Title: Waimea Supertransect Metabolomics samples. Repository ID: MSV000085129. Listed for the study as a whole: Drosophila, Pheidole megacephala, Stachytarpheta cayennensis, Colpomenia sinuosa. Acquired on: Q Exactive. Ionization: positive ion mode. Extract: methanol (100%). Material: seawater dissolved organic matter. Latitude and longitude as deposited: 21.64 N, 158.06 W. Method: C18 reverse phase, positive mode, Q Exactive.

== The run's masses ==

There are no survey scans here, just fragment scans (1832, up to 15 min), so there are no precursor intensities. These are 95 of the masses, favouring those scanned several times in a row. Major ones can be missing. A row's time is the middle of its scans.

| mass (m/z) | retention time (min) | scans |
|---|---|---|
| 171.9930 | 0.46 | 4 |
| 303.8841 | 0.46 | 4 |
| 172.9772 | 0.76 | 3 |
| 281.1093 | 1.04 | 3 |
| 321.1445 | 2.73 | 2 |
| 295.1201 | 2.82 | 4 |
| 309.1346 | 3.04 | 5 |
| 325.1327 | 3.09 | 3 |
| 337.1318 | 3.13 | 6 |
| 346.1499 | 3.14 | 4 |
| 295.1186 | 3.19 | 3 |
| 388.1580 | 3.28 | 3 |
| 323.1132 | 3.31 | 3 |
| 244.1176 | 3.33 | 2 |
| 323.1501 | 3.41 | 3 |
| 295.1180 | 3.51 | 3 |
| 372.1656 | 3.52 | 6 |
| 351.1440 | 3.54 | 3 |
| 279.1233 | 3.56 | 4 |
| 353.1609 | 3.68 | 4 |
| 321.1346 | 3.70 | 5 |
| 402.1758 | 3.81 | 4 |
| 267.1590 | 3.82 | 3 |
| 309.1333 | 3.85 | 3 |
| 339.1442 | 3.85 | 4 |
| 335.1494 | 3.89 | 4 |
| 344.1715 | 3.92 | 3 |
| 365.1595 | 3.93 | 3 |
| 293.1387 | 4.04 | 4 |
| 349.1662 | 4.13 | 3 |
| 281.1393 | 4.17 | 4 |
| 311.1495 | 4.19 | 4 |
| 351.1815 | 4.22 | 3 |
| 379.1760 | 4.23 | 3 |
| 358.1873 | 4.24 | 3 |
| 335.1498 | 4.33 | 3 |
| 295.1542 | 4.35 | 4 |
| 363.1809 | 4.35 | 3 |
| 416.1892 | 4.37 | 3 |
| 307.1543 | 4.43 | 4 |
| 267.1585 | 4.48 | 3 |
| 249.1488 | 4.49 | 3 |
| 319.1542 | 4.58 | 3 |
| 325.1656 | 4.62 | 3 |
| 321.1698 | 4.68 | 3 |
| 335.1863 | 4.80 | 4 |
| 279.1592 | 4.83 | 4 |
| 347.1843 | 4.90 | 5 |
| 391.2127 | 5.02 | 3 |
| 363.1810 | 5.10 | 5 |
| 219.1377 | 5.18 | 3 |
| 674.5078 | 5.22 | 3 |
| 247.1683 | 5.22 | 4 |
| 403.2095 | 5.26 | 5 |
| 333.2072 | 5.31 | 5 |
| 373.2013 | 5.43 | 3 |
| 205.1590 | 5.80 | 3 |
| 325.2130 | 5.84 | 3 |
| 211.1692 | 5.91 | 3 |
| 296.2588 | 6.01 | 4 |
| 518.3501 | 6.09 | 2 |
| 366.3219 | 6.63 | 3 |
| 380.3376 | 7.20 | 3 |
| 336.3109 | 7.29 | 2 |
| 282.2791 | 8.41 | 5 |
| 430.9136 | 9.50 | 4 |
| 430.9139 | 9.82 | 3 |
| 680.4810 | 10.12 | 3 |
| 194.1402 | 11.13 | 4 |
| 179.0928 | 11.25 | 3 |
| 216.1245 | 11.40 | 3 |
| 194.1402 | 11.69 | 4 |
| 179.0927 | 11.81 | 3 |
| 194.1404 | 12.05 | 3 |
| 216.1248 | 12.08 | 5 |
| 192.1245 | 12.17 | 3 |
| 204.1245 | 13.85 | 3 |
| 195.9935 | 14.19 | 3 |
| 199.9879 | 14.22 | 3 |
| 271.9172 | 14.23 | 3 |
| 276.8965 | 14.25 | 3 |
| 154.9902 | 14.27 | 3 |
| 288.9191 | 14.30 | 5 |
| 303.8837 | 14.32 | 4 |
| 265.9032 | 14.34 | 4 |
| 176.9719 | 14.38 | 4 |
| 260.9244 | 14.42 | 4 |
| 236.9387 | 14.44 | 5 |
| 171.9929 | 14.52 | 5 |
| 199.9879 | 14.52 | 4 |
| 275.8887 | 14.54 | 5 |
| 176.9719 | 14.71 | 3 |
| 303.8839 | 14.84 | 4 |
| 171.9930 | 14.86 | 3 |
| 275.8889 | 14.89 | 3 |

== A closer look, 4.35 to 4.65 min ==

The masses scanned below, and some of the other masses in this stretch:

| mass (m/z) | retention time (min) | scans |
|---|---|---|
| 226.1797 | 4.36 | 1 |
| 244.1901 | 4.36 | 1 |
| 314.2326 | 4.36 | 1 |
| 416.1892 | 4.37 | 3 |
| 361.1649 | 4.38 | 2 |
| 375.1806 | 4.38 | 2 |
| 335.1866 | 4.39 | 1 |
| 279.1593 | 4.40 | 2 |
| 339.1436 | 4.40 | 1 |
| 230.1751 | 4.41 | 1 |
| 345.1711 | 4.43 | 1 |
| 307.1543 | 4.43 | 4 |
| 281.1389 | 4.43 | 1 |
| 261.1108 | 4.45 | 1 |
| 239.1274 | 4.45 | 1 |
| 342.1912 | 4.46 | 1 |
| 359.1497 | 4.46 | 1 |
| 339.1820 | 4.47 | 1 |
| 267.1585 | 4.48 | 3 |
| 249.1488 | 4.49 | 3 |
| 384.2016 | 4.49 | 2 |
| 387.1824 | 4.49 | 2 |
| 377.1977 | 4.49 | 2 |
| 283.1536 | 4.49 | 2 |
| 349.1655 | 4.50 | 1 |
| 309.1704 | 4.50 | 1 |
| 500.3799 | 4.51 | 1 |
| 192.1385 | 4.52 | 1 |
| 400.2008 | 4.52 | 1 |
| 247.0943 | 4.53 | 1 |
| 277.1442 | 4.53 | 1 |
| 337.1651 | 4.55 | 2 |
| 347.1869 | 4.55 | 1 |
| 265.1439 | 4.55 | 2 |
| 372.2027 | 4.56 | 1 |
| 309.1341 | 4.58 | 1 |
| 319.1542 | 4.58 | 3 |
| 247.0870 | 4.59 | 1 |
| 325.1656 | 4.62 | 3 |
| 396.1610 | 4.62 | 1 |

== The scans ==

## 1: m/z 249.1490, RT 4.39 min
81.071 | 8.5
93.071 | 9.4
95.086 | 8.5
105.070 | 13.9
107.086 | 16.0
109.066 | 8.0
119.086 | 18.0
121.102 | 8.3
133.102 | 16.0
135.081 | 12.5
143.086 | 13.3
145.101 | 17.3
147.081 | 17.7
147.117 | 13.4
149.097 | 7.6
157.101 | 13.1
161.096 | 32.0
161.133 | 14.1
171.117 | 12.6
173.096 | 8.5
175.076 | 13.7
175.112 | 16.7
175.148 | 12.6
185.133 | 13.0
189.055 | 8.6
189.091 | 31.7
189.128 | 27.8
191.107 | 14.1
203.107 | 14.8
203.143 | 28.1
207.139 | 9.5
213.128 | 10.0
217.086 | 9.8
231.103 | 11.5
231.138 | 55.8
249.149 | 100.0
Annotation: Composition C15H21O3+; not identified further. (p = 1.00). Likely class: Prenol lipids.
Assigned peaks: 81.071 C6H9+ loss of C9H12O3; 93.071 C7H9+ loss of C8H12O3; 95.086 C7H11+ loss of C8H10O3; 105.070 C8H9+ loss of C7H12O3; 107.086 C8H11+ loss of C7H10O3; 109.066 C7H9O+ loss of C8H12O2; 119.086 C9H11+ loss of C6H10O3; 121.102 C9H13+ loss of C6H8O3; 133.102 C10H13+ loss of C5H8O3; 135.081 C9H11O+ loss of C6H10O2; 143.086 C11H11+ loss of C4H10O3; 145.101 C11H13+ loss of C4H8O3; 147.081 C10H11O+ loss of C5H10O2; 147.117 C11H15+ loss of C4H6O3; 149.097 C10H13O+ loss of C5H8O2; 157.101 C12H13+ loss of C3H8O3; 161.096 C11H13O+ loss of C4H8O2; 161.133 C12H17+ loss of C3H4O3; 171.117 C13H15+ loss of C2H6O3; 173.096 C12H13O+ loss of C3H8O2; 175.076 C11H11O2+ loss of C4H10O; 175.112 C12H15O+ loss of C3H6O2; 175.148 C13H19+ loss of C2H2O3; 185.133 C14H17+ loss of CH2O2 + H2O; 189.091 C12H13O2+ loss of C3H8O; 189.128 C13H17O+ loss of C2H4O2; 191.107 C12H15O2+ loss of C3H6O; 203.107 C13H15O2+ loss of C2H6O; 203.143 C14H19O+ loss of CH2O2; 207.139 C13H19O2+ loss of C2H2O; 213.128 C15H17O+ loss of 2 H2O; 231.138 C15H19O2+ loss of H2O; 249.149 precursor

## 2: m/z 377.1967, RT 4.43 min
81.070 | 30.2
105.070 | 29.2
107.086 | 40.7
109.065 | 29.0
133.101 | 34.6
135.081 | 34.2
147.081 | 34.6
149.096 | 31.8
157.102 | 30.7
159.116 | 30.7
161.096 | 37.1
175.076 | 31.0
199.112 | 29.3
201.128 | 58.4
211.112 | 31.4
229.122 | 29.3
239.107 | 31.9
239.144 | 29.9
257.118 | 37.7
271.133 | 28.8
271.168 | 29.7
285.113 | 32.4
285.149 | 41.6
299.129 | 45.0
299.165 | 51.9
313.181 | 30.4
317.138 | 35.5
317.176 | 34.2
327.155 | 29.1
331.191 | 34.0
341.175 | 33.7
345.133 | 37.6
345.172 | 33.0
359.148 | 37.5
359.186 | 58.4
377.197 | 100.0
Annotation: Likely formula C21H28O6 ([M+H]+, ion C21H29O6+). (p = 0.83).
Assigned peaks: 81.070 C6H9+; 105.070 C8H9+; 107.086 C8H11+; 109.065 C7H9O+; 133.101 C10H13+; 135.081 C9H11O+; 147.081 C10H11O+; 149.096 C10H13O+; 157.102 C12H13+; 161.096 C11H13O+; 175.076 C11H11O2+; 199.112 C14H15O+ loss of C7H14O5; 201.128 C14H17O+ loss of C7H12O5; 211.112 C15H15O+ loss of C6H14O5; 229.122 C15H17O2+ loss of C6H12O4; 239.144 C17H19O+ loss of C4H10O5; 257.118 C16H17O3+ loss of C5H12O3; 271.133 C17H19O3+ loss of C4H10O3; 285.149 C18H21O3+ loss of C3H8O3; 299.129 C18H19O4+; 299.165 C19H23O3+ loss of C2H6O3; 313.181 C20H25O3+ loss of CH2O2 + H2O; 317.138 C18H21O5+ loss of C3H8O; 317.176 C19H25O4+ loss of C2H4O2; 331.191 C20H27O4+ loss of CH2O2; 341.175 C21H25O4+ loss of 2 H2O; 345.172 C20H25O5+ loss of CH4O; 359.186 C21H27O5+ loss of H2O; 377.197 precursor

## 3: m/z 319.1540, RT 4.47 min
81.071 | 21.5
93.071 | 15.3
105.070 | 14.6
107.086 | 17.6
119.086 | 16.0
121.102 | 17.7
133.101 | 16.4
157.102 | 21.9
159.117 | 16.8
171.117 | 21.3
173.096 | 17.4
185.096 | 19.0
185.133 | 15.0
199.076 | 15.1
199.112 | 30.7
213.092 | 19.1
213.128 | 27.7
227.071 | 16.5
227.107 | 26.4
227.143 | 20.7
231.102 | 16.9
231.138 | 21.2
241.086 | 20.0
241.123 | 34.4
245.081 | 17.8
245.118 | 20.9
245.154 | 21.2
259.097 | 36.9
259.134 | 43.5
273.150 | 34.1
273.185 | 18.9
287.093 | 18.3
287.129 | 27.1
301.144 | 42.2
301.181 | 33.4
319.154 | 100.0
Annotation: Composition C18H23O5+; not identified further. (p = 0.99).
Assigned peaks: 81.071 C6H9+; 93.071 C7H9+; 105.070 C8H9+; 107.086 C8H11+; 119.086 C9H11+; 121.102 C9H13+ loss of C9H10O5; 133.101 C10H13+ loss of C8H10O5; 157.102 C12H13+ loss of C6H10O5; 159.117 C12H15+ loss of C6H8O5; 171.117 C13H15+ loss of C5H8O5; 173.096 C12H13O+ loss of C6H10O4; 185.096 C13H13O+ loss of C5H10O4; 185.133 C14H17+ loss of C4H6O5; 199.076 C13H11O2+ loss of C5H12O3; 199.112 C14H15O+ loss of C4H8O4; 213.092 C14H13O2+ loss of C4H10O3; 213.128 C15H17O+ loss of C3H6O4; 227.107 C15H15O2+ loss of C3H8O3; 227.143 C16H19O+ loss of C2H4O4; 231.102 C14H15O3+ loss of C4H8O2; 231.138 C15H19O2+ loss of C3H4O3; 241.086 C15H13O3+; 241.123 C16H17O2+ loss of C2H6O3; 245.081 C14H13O4+ loss of C4H10O; 245.118 C15H17O3+ loss of C3H6O2; 245.154 C16H21O2+ loss of C2H2O3; 259.097 C15H15O4+ loss of C3H8O; 259.134 C16H19O3+ loss of C2H4O2; 273.150 C17H21O3+ loss of CH2O2; 287.129 C17H19O4+ loss of CH4O; 301.144 C18H21O4+ loss of H2O; 319.154 precursor

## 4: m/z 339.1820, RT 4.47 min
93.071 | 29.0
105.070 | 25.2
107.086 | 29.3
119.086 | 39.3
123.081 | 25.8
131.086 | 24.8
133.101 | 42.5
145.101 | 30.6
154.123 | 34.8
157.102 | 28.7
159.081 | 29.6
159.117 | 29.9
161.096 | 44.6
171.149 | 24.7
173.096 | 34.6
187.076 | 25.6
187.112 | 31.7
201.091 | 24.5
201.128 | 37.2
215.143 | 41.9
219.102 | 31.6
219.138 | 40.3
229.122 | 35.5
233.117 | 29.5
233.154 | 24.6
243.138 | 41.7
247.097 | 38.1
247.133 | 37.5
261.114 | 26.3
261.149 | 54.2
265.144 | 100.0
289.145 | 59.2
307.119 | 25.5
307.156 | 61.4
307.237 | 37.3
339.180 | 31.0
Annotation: Probably not a sample metabolite as such: calcium adduct ion, CaC15H32O4Na+. (p = 0.56)

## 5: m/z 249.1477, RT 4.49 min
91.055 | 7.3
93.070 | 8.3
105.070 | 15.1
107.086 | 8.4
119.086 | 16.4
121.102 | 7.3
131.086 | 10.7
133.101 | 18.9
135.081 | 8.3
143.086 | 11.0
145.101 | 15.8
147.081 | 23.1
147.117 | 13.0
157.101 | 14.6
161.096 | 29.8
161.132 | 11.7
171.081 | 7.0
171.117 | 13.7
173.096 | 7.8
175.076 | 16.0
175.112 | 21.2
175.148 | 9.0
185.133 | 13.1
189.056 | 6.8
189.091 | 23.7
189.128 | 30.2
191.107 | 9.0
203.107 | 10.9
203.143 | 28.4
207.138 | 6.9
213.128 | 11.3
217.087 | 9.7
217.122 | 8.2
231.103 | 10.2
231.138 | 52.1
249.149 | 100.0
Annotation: Composition C15H21O3+; not identified further. (p = 1.00). Likely class: Prenol lipids.
Assigned peaks: 91.055 C7H7+ loss of C8H14O3; 93.070 C7H9+ loss of C8H12O3; 105.070 C8H9+ loss of C7H12O3; 107.086 C8H11+ loss of C7H10O3; 119.086 C9H11+ loss of C6H10O3; 121.102 C9H13+ loss of C6H8O3; 131.086 C10H11+ loss of C5H10O3; 133.101 C10H13+ loss of C5H8O3; 135.081 C9H11O+ loss of C6H10O2; 143.086 C11H11+ loss of C4H10O3; 145.101 C11H13+ loss of C4H8O3; 147.081 C10H11O+ loss of C5H10O2; 147.117 C11H15+ loss of C4H6O3; 157.101 C12H13+ loss of C3H8O3; 161.096 C11H13O+ loss of C4H8O2; 161.132 C12H17+ loss of C3H4O3; 171.081 C12H11O+; 171.117 C13H15+ loss of C2H6O3; 173.096 C12H13O+ loss of C3H8O2; 175.076 C11H11O2+ loss of C4H10O; 175.112 C12H15O+ loss of C3H6O2; 175.148 C13H19+ loss of C2H2O3; 185.133 C14H17+ loss of CH2O2 + H2O; 189.091 C12H13O2+ loss of C3H8O; 189.128 C13H17O+ loss of C2H4O2; 191.107 C12H15O2+ loss of C3H6O; 203.107 C13H15O2+ loss of C2H6O; 203.143 C14H19O+ loss of CH2O2; 207.138 C13H19O2+ loss of C2H2O; 213.128 C15H17O+ loss of 2 H2O; 217.122 C14H17O2+ loss of CH4O; 231.138 C15H19O2+ loss of H2O; 249.149 precursor

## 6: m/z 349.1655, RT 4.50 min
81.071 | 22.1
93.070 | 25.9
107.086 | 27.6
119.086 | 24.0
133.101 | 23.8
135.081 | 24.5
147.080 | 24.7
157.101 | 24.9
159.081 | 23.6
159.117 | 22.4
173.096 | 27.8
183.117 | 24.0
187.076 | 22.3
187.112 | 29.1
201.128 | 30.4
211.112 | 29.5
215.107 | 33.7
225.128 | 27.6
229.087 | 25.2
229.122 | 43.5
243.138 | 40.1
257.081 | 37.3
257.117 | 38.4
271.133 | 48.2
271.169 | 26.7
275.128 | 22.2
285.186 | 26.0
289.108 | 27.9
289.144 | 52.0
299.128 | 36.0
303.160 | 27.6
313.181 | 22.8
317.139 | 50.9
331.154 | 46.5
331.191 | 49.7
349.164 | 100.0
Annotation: Composition C19H25O6+; not identified further. (p = 1.00).
Assigned peaks: 81.071 C6H9+; 93.070 C7H9+; 107.086 C8H11+; 119.086 C9H11+; 133.101 C10H13+; 135.081 C9H11O+; 147.080 C10H11O+; 157.101 C12H13+ loss of C7H12O6; 159.081 C11H11O+ loss of C8H14O5; 159.117 C12H15+ loss of C7H10O6; 173.096 C12H13O+ loss of C7H12O5; 183.117 C14H15+ loss of C5H10O6; 187.076 C12H11O2+ loss of C7H14O4; 187.112 C13H15O+ loss of C6H10O5; 201.128 C14H17O+ loss of C5H8O5; 211.112 C15H15O+ loss of C4H10O5; 215.107 C14H15O2+ loss of C5H10O4; 225.128 C16H17O+ loss of C3H8O5; 229.087 C14H13O3+ loss of C5H12O3; 229.122 C15H17O2+ loss of C4H8O4; 243.138 C16H19O2+ loss of C3H6O4; 257.117 C16H17O3+ loss of C3H8O3; 271.133 C17H19O3+ loss of C2H6O3; 271.169 C18H23O2+ loss of CH2O4; 275.128 C16H19O4+ loss of C3H6O2; 289.108 C16H17O5+ loss of C3H8O; 289.144 C17H21O4+ loss of C2H4O2; 299.128 C18H19O4+; 303.160 C18H23O4+ loss of CH2O2; 317.139 C18H21O5+ loss of CH4O; 331.154 C19H23O5+ loss of H2O; 349.164 precursor

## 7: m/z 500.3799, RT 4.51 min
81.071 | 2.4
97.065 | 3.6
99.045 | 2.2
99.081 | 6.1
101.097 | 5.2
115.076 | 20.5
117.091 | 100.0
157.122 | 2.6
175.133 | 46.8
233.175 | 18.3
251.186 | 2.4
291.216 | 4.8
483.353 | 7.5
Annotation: [M+NH4]+ of C24H50O9; best candidate, uncertain: PPG (8), CC(O)COC(C)COC(C)COC(C)COC(C)COC(C)COC(C)COC(C)CO. (p = 0.65). Likely class: Organooxygen compounds.
Structure candidates for C24H50O9 [M+NH4]+, most likely first: PPG (8), CC(O)COC(C)COC(C)COC(C)COC(C)COC(C)COC(C)COC(C)CO 65%; OCCCOCCCOCCCOCCCOCCCOCCCOCCCOCCCO 5%; CC(O)COC(C)COC(C)COC(C)COCC(C)OCC(C)OCC(C)OCC(C)O 4%; none of these 26%
Assigned peaks: 99.081 C6H11O+; 101.097 C6H13O+; 115.076 C6H11O2+; 117.091 C6H13O2+; 175.133 C9H19O3+; 233.175 C12H25O4+; 483.353 C24H51O9+ loss of NH3

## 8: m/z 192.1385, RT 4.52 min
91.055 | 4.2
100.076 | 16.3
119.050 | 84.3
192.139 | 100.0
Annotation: [M+H]+ of C12H17NO: DEET, CCN(CC)C(=O)c1cccc(C)c1. (p = 0.94). Likely class: Benzene and substituted derivatives.
Structure candidates for C12H17NO [M+H]+, most likely first: DEET, CCN(CC)C(=O)c1cccc(C)c1 94%; none of these 6%
Assigned peaks: 91.055 C7H7+ from *c1cccc(C)c1; 100.076 C5H10NO+ from *C(=O)N(CC)CC; 119.050 C8H7O+ from *C(=O)c1cccc(C)c1; 192.139 precursor

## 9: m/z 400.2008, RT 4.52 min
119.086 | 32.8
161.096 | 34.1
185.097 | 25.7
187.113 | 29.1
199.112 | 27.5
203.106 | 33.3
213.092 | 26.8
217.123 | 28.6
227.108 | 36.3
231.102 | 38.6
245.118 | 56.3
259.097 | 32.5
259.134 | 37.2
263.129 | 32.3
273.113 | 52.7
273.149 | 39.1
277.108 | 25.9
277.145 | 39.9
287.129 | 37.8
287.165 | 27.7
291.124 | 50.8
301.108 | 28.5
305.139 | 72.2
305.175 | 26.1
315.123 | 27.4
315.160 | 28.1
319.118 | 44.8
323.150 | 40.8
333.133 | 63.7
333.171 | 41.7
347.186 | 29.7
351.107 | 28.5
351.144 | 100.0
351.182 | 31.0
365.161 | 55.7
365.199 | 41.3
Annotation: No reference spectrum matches. No formula scored well. Fragments with one fitting formula: 119.086 C9H11+.

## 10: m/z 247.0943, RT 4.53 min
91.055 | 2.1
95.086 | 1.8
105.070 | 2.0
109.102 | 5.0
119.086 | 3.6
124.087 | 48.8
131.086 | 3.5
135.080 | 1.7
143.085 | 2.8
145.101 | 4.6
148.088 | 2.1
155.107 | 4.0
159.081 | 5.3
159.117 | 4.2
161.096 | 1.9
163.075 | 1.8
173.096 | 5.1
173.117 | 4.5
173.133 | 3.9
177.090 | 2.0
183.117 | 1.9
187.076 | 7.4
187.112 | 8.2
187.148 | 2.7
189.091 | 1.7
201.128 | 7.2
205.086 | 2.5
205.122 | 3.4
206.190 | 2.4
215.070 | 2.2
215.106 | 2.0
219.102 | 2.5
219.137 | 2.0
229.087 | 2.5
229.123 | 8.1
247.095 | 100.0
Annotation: Likely formula C12H16O4 ([M+Na]+, ion C12H16NaO4+). (p = 0.84).
Assigned peaks: 91.055 C7H7+ loss of C5H9NaO4; 105.070 C8H9+ loss of C4H7NaO4; 109.102 C8H13+ loss of C4H3NaO4; 119.086 C9H11+ loss of C3H5NaO4; 131.086 C10H11+ loss of C2H5NaO4; 143.085 C11H11+; 145.101 C11H13+ loss of CH3NaO4; 155.107 C9H15O2+ loss of C3HNaO2; 159.081 C11H11O+; 173.096 C12H13O+; 187.076 C12H11O2+; 205.086 C12H13O3+; 215.070 C11H12NaO3+ loss of CH4O; 247.095 precursor

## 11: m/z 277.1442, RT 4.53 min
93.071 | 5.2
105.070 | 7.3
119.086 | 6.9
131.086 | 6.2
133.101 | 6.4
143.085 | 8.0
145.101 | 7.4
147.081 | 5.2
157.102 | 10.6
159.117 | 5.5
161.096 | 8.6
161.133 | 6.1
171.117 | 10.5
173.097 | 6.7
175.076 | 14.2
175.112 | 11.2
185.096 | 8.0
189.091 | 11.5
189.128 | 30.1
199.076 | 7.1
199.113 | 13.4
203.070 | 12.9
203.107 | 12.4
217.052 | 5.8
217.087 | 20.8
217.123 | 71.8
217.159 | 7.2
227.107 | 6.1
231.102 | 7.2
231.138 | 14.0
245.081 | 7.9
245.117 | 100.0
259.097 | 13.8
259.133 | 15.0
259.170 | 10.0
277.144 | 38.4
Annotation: Composition C16H21O4+; not identified further. (p = 1.00).
Assigned peaks: 93.071 C7H9+ loss of C9H12O4; 105.070 C8H9+ loss of C8H12O4; 119.086 C9H11+ loss of C7H10O4; 131.086 C10H11+ loss of C6H10O4; 133.101 C10H13+ loss of C6H8O4; 143.085 C11H11+ loss of C5H10O4; 145.101 C11H13+ loss of C5H8O4; 147.081 C10H11O+ loss of C6H10O3; 157.102 C12H13+ loss of C4H8O4; 159.117 C12H15+ loss of C4H6O4; 161.096 C11H13O+ loss of C5H8O3; 161.133 C12H17+ loss of C4H4O4; 171.117 C13H15+ loss of C3H6O4; 173.097 C12H13O+ loss of C4H8O3; 175.076 C11H11O2+ loss of C5H10O2; 175.112 C12H15O+ loss of C4H6O3; 185.096 C13H13O+ loss of C3H8O3; 189.091 C12H13O2+ loss of C4H8O2; 189.128 C13H17O+ loss of C3H4O3; 199.076 C13H11O2+; 199.113 C14H15O+ loss of C2H6O3; 203.070 C12H11O3+ loss of C4H10O; 203.107 C13H15O2+ loss of C3H6O2; 217.087 C13H13O3+ loss of C3H8O; 217.123 C14H17O2+ loss of C2H4O2; 227.107 C15H15O2+; 231.102 C14H15O3+ loss of C2H6O; 231.138 C15H19O2+ loss of CH2O2; 245.117 C15H17O3+ loss of CH4O; 259.133 C16H19O3+ loss of H2O; 277.144 precursor

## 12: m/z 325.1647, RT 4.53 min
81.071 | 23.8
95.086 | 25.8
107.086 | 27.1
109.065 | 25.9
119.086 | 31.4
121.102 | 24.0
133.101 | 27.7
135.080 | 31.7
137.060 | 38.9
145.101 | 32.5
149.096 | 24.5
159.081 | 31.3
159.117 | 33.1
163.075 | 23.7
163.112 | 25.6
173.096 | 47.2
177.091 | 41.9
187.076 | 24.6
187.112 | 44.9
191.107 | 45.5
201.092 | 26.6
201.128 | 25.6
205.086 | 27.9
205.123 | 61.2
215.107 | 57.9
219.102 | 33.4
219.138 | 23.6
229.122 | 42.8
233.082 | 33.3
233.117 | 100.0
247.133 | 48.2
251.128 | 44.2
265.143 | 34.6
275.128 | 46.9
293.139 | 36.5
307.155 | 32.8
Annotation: Likely formula C17H24O6 ([M+H]+, ion C17H25O6+). (p = 0.88).
Assigned peaks: 81.071 C6H9+; 95.086 C7H11+; 107.086 C8H11+; 109.065 C7H9O+; 119.086 C9H11+; 121.102 C9H13+; 133.101 C10H13+ loss of C7H12O6; 135.080 C9H11O+ loss of C8H14O5; 137.060 C8H9O2+ loss of C9H16O4; 145.101 C11H13+ loss of C6H12O6; 149.096 C10H13O+ loss of C7H12O5; 159.081 C11H11O+ loss of C6H14O5; 159.117 C12H15+ loss of C5H10O6; 163.075 C10H11O2+ loss of C7H14O4; 163.112 C11H15O+ loss of C6H10O5; 173.096 C12H13O+ loss of C5H12O5; 177.091 C11H13O2+ loss of C6H12O4; 187.112 C13H15O+ loss of C4H10O5; 191.107 C12H15O2+ loss of C5H10O4; 201.128 C14H17O+ loss of C3H8O5; 205.086 C12H13O3+ loss of C5H12O3; 205.123 C13H17O2+ loss of C4H8O4; 215.107 C14H15O2+; 219.102 C13H15O3+ loss of C4H10O3; 219.138 C14H19O2+ loss of C3H6O4; 229.122 C15H17O2+; 233.117 C14H17O3+ loss of C3H8O3; 247.133 C15H19O3+ loss of C2H6O3; 251.128 C14H19O4+ loss of C3H6O2; 265.143 C15H21O4+ loss of C2H4O2; 275.128 C16H19O4+; 293.139 C16H21O5+ loss of CH4O; 307.155 C17H23O5+ loss of H2O

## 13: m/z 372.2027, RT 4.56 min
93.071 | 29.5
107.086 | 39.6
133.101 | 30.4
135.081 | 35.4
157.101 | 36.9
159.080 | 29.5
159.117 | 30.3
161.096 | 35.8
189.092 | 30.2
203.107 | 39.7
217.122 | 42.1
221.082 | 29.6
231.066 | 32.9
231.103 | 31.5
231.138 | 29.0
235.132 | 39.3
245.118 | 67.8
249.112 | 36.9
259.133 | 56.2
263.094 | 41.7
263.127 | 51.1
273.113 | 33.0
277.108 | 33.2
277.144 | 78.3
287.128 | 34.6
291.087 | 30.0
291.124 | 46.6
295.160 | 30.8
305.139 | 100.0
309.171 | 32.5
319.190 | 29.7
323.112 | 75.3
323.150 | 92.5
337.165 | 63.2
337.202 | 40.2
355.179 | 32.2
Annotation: Probably not a sample metabolite as such: calcium adduct ion, CaC17H34NO5+. (p = 0.65)

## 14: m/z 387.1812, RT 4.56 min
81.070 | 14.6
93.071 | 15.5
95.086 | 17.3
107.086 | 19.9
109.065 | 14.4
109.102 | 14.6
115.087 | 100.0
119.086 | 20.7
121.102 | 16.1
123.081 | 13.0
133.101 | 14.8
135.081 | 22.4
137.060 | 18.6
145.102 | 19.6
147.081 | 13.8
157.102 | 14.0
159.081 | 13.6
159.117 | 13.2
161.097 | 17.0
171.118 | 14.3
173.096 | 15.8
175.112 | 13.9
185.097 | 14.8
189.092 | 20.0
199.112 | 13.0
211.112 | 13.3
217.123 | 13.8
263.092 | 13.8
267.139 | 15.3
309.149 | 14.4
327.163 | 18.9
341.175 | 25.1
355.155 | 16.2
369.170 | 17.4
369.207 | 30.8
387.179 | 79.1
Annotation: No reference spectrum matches. No formula scored well. Losses from the precursor: CH4O to 355.155, CH2O2 to 341.175, C2H4O2 to 327.163. Fragments with one fitting formula: 171.118 C13H15+, 159.117 C12H15+, 157.102 C12H13+, 145.102 C11H13+, 135.081 C9H11O+, 133.101 C10H13+, 121.102 C9H13+, 119.086 C9H11+, 115.087 C5H11N2O+, 109.102 C8H13+, 107.086 C8H11+, 95.086 C7H11+, 93.071 C7H9+, 81.070 C6H9+.

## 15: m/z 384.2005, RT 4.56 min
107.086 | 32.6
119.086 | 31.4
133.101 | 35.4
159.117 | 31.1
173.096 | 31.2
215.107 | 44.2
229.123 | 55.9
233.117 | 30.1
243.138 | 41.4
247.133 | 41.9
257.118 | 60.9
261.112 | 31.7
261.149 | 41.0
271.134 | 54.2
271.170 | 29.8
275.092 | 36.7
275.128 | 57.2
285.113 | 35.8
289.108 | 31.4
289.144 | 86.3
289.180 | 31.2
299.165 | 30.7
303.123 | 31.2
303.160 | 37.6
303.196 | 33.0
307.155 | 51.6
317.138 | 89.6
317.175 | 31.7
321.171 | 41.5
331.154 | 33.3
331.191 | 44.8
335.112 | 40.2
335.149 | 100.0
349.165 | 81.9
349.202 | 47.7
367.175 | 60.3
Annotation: Likely formula C19H26O7 ([M+NH4]+, ion C19H30NO7+). (p = 0.98).
Assigned peaks: 107.086 C8H11+; 119.086 C9H11+; 133.101 C10H13+; 159.117 C12H15+; 173.096 C12H13O+; 233.117 C14H17O3+ loss of C5H13NO4; 243.138 C16H19O2+; 247.133 C15H19O3+ loss of C4H11NO4; 257.118 C16H17O3+; 261.149 C16H21O3+ loss of C3H9NO4; 271.134 C17H19O3+; 271.170 C18H23O2+; 275.128 C16H19O4+; 285.113 C17H17O4+; 289.108 C16H17O5+; 289.144 C17H21O4+; 289.180 C18H25O3+ loss of CH5NO4; 303.123 C17H19O5+; 303.160 C18H23O4+; 307.155 C17H23O5+ loss of C2H7NO2; 317.138 C18H21O5+; 321.171 C18H25O5+ loss of CH5NO2; 331.154 C19H23O5+ loss of 2 H2O + NH3; 335.149 C18H23O6+; 349.165 C19H25O6+ loss of H2O + NH3; 367.175 C19H27O7+ loss of NH3

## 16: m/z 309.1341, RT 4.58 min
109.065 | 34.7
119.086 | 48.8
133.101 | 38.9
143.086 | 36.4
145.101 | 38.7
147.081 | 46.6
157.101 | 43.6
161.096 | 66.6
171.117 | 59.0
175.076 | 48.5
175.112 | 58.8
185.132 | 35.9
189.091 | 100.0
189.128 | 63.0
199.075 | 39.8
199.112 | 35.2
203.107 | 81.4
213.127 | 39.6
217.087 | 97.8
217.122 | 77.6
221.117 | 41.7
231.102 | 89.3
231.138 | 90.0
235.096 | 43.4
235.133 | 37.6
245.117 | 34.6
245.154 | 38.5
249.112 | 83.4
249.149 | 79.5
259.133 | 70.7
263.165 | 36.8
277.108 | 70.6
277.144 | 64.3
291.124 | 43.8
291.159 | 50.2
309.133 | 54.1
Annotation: Likely formula C16H20O6 ([M+H]+, ion C16H21O6+). (p = 0.80).
Assigned peaks: 109.065 C7H9O+; 119.086 C9H11+ loss of C7H10O6; 133.101 C10H13+ loss of C6H8O6; 143.086 C11H11+ loss of C5H10O6; 145.101 C11H13+ loss of C5H8O6; 147.081 C10H11O+ loss of C6H10O5; 157.101 C12H13+ loss of C4H8O6; 161.096 C11H13O+ loss of C5H8O5; 171.117 C13H15+ loss of C3H6O6; 175.076 C11H11O2+ loss of C5H10O4; 175.112 C12H15O+ loss of C4H6O5; 185.132 C14H17+ loss of C2H4O6; 189.091 C12H13O2+ loss of C4H8O4; 189.128 C13H17O+ loss of C3H4O5; 199.075 C13H11O2+; 199.112 C14H15O+ loss of C2H6O5; 203.107 C13H15O2+ loss of C3H6O4; 213.127 C15H17O+ loss of CH4O5; 217.087 C13H13O3+ loss of C3H8O3; 217.122 C14H17O2+ loss of C2H4O4; 221.117 C13H17O3+ loss of C3H4O3; 231.102 C14H15O3+ loss of C2H6O3; 231.138 C15H19O2+ loss of CH2O4; 235.096 C13H15O4+ loss of C3H6O2; 235.133 C14H19O3+ loss of C2H2O3; 245.117 C15H17O3+ loss of CH2O2 + H2O; 249.112 C14H17O4+ loss of C2H4O2; 277.108 C15H17O5+ loss of CH4O; 291.124 C16H19O5+ loss of H2O; 309.133 precursor

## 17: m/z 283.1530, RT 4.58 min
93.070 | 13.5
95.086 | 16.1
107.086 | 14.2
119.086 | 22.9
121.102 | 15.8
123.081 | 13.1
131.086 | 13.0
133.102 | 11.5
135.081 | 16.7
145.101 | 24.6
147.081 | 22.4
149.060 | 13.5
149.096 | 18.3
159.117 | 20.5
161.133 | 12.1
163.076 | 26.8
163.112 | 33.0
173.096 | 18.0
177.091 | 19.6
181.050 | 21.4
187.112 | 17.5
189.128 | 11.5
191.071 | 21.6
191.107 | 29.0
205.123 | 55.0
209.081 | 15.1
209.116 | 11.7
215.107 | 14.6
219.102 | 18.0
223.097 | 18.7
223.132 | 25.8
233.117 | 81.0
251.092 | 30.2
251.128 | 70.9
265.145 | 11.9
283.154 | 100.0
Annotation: Likely formula C15H22O5 ([M+H]+, ion C15H23O5+). (p = 0.88).
Assigned peaks: 93.070 C7H9+ loss of C8H14O5; 95.086 C7H11+ loss of C8H12O5; 107.086 C8H11+ loss of C7H12O5; 119.086 C9H11+ loss of C6H12O5; 121.102 C9H13+ loss of C6H10O5; 123.081 C8H11O+ loss of C7H12O4; 131.086 C10H11+ loss of C5H12O5; 133.102 C10H13+ loss of C5H10O5; 135.081 C9H11O+ loss of C6H12O4; 145.101 C11H13+ loss of C4H10O5; 147.081 C10H11O+ loss of C5H12O4; 149.060 C9H9O2+ loss of C6H14O3; 149.096 C10H13O+ loss of C5H10O4; 159.117 C12H15+ loss of C3H8O5; 161.133 C12H17+ loss of C3H6O5; 163.076 C10H11O2+ loss of C5H12O3; 163.112 C11H15O+ loss of C4H8O4; 173.096 C12H13O+; 177.091 C11H13O2+ loss of C4H10O3; 181.050 C9H9O4+ loss of C6H14O; 187.112 C13H15O+; 189.128 C13H17O+ loss of C2H6O4; 191.107 C12H15O2+ loss of C3H8O3; 205.123 C13H17O2+ loss of C2H6O3; 209.081 C11H13O4+ loss of C4H10O; 215.107 C14H15O2+; 219.102 C13H15O3+; 223.097 C12H15O4+ loss of C3H8O; 233.117 C14H17O3+; 251.128 C14H19O4+ loss of CH4O; 265.145 C15H21O4+ loss of H2O; 283.154 precursor

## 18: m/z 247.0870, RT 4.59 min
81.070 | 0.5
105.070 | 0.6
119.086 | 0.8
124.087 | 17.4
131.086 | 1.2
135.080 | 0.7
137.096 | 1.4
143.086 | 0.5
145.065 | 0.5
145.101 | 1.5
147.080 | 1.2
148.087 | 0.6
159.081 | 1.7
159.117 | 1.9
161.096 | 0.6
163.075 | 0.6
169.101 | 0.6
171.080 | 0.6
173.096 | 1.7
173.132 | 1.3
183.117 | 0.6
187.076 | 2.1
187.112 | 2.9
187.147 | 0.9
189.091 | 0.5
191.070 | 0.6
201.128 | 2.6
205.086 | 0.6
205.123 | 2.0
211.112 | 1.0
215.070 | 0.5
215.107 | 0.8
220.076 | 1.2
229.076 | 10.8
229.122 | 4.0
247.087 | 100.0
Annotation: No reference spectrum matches. No formula scored well. Fragments with one fitting formula: 159.117 C12H15+, 145.101 C11H13+, 131.086 C10H11+, 124.087 C6H10N3+.

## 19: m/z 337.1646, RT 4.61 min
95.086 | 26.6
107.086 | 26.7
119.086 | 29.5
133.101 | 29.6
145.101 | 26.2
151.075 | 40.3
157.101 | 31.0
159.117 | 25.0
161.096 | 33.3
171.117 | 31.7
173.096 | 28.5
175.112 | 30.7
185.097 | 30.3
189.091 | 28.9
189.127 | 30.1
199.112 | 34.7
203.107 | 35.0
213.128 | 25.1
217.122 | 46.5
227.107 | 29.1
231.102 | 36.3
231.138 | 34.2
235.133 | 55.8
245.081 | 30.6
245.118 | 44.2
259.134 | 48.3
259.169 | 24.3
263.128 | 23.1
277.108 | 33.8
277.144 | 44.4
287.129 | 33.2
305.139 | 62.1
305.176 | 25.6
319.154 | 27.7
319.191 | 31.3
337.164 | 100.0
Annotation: Composition C18H25O6+; not identified further. (p = 1.00).
Assigned peaks: 95.086 C7H11+; 107.086 C8H11+; 119.086 C9H11+; 133.101 C10H13+; 145.101 C11H13+ loss of C7H12O6; 151.075 C9H11O2+ loss of C9H14O4; 157.101 C12H13+ loss of C6H12O6; 159.117 C12H15+ loss of C6H10O6; 161.096 C11H13O+ loss of C7H12O5; 171.117 C13H15+ loss of C5H10O6; 173.096 C12H13O+ loss of C6H12O5; 175.112 C12H15O+ loss of C6H10O5; 185.097 C13H13O+ loss of C5H12O5; 189.091 C12H13O2+ loss of C6H12O4; 189.127 C13H17O+ loss of C5H8O5; 199.112 C14H15O+ loss of C4H10O5; 203.107 C13H15O2+ loss of C5H10O4; 213.128 C15H17O+ loss of C3H8O5; 217.122 C14H17O2+ loss of C4H8O4; 227.107 C15H15O2+; 231.102 C14H15O3+ loss of C4H10O3; 231.138 C15H19O2+ loss of C3H6O4; 235.133 C14H19O3+ loss of C4H6O3; 245.118 C15H17O3+ loss of C3H8O3; 259.134 C16H19O3+ loss of C2H6O3; 259.169 C17H23O2+ loss of CH2O4; 263.128 C15H19O4+ loss of C3H6O2; 277.108 C15H17O5+ loss of C3H8O; 277.144 C16H21O4+ loss of C2H4O2; 287.129 C17H19O4+; 305.139 C17H21O5+ loss of CH4O; 319.154 C18H23O5+ loss of H2O; 337.164 precursor

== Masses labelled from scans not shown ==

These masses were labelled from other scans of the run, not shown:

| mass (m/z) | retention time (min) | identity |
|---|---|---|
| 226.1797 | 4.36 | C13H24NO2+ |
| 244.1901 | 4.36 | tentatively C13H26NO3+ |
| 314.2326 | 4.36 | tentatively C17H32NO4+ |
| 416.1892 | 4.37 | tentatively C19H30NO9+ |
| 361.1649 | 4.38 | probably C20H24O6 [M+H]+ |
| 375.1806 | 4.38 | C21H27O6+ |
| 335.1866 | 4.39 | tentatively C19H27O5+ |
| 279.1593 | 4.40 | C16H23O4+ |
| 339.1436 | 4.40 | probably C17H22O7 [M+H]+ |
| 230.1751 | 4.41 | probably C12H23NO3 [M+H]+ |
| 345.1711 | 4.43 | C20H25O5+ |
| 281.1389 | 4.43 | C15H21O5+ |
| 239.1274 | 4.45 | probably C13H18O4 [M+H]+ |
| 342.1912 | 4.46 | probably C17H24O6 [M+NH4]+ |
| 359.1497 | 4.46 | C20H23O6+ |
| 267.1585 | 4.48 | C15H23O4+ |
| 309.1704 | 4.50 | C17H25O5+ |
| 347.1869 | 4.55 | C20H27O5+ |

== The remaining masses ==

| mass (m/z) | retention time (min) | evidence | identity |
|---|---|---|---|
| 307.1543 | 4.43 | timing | probably [M+H-H2O]+ of the molecule that gives 342.1912 (C17H24O6) |
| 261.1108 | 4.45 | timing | probably [M+Na]+ of the molecule that gives 239.1274 (C13H18O4) |
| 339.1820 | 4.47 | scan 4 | probably a calcium adduct ion |
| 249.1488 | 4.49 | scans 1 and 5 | C15H21O3+ |
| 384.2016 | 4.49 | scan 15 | probably C19H26O7 [M+NH4]+ |
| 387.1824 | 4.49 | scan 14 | unlabelled |
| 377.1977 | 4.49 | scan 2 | probably C21H28O6 [M+H]+ |
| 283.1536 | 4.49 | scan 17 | probably C15H22O5 [M+H]+ |
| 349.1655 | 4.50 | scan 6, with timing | probably [M+H-H2O]+ of the molecule that gives 384.2016 (C19H26O7) |
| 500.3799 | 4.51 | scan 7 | tentatively PPG (8), C24H50O9 [M+NH4]+, usually a lab contaminant |
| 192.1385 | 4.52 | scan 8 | DEET, C12H17NO [M+H]+ |
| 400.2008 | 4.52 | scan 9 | unlabelled |
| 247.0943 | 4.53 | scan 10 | probably C12H16O4 [M+Na]+ |
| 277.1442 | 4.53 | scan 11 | C16H21O4+ |
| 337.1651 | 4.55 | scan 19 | C18H25O6+ |
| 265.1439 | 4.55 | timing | probably [M+H-H2O]+ of the molecule that gives 283.1536 (C15H22O5) |
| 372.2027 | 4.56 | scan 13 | probably a calcium adduct ion |
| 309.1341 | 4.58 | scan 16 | probably C16H20O6 [M+H]+ |
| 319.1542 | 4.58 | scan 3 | C18H23O5+ |
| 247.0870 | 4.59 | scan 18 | unlabelled |
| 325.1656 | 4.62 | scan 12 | probably C17H24O6 [M+H]+ |
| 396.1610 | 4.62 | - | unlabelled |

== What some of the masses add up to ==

- At 4.45 min, 2 masses probably come from one molecule, C13H18O4: 239.1274 [M+H]+ and 261.1108 [M+Na]+.
- At 4.46 min, 2 masses probably come from one molecule, C17H24O6: 342.1912 [M+NH4]+ and 307.1543 [M+H-H2O]+.
- At 4.49 min, 2 masses probably come from one molecule, C19H26O7: 384.2016 [M+NH4]+ and 349.1655 [M+H-H2O]+.
- At 4.49 min, 2 masses probably come from one molecule, C15H22O5: 283.1536 [M+H]+ and 265.1439 [M+H-H2O]+.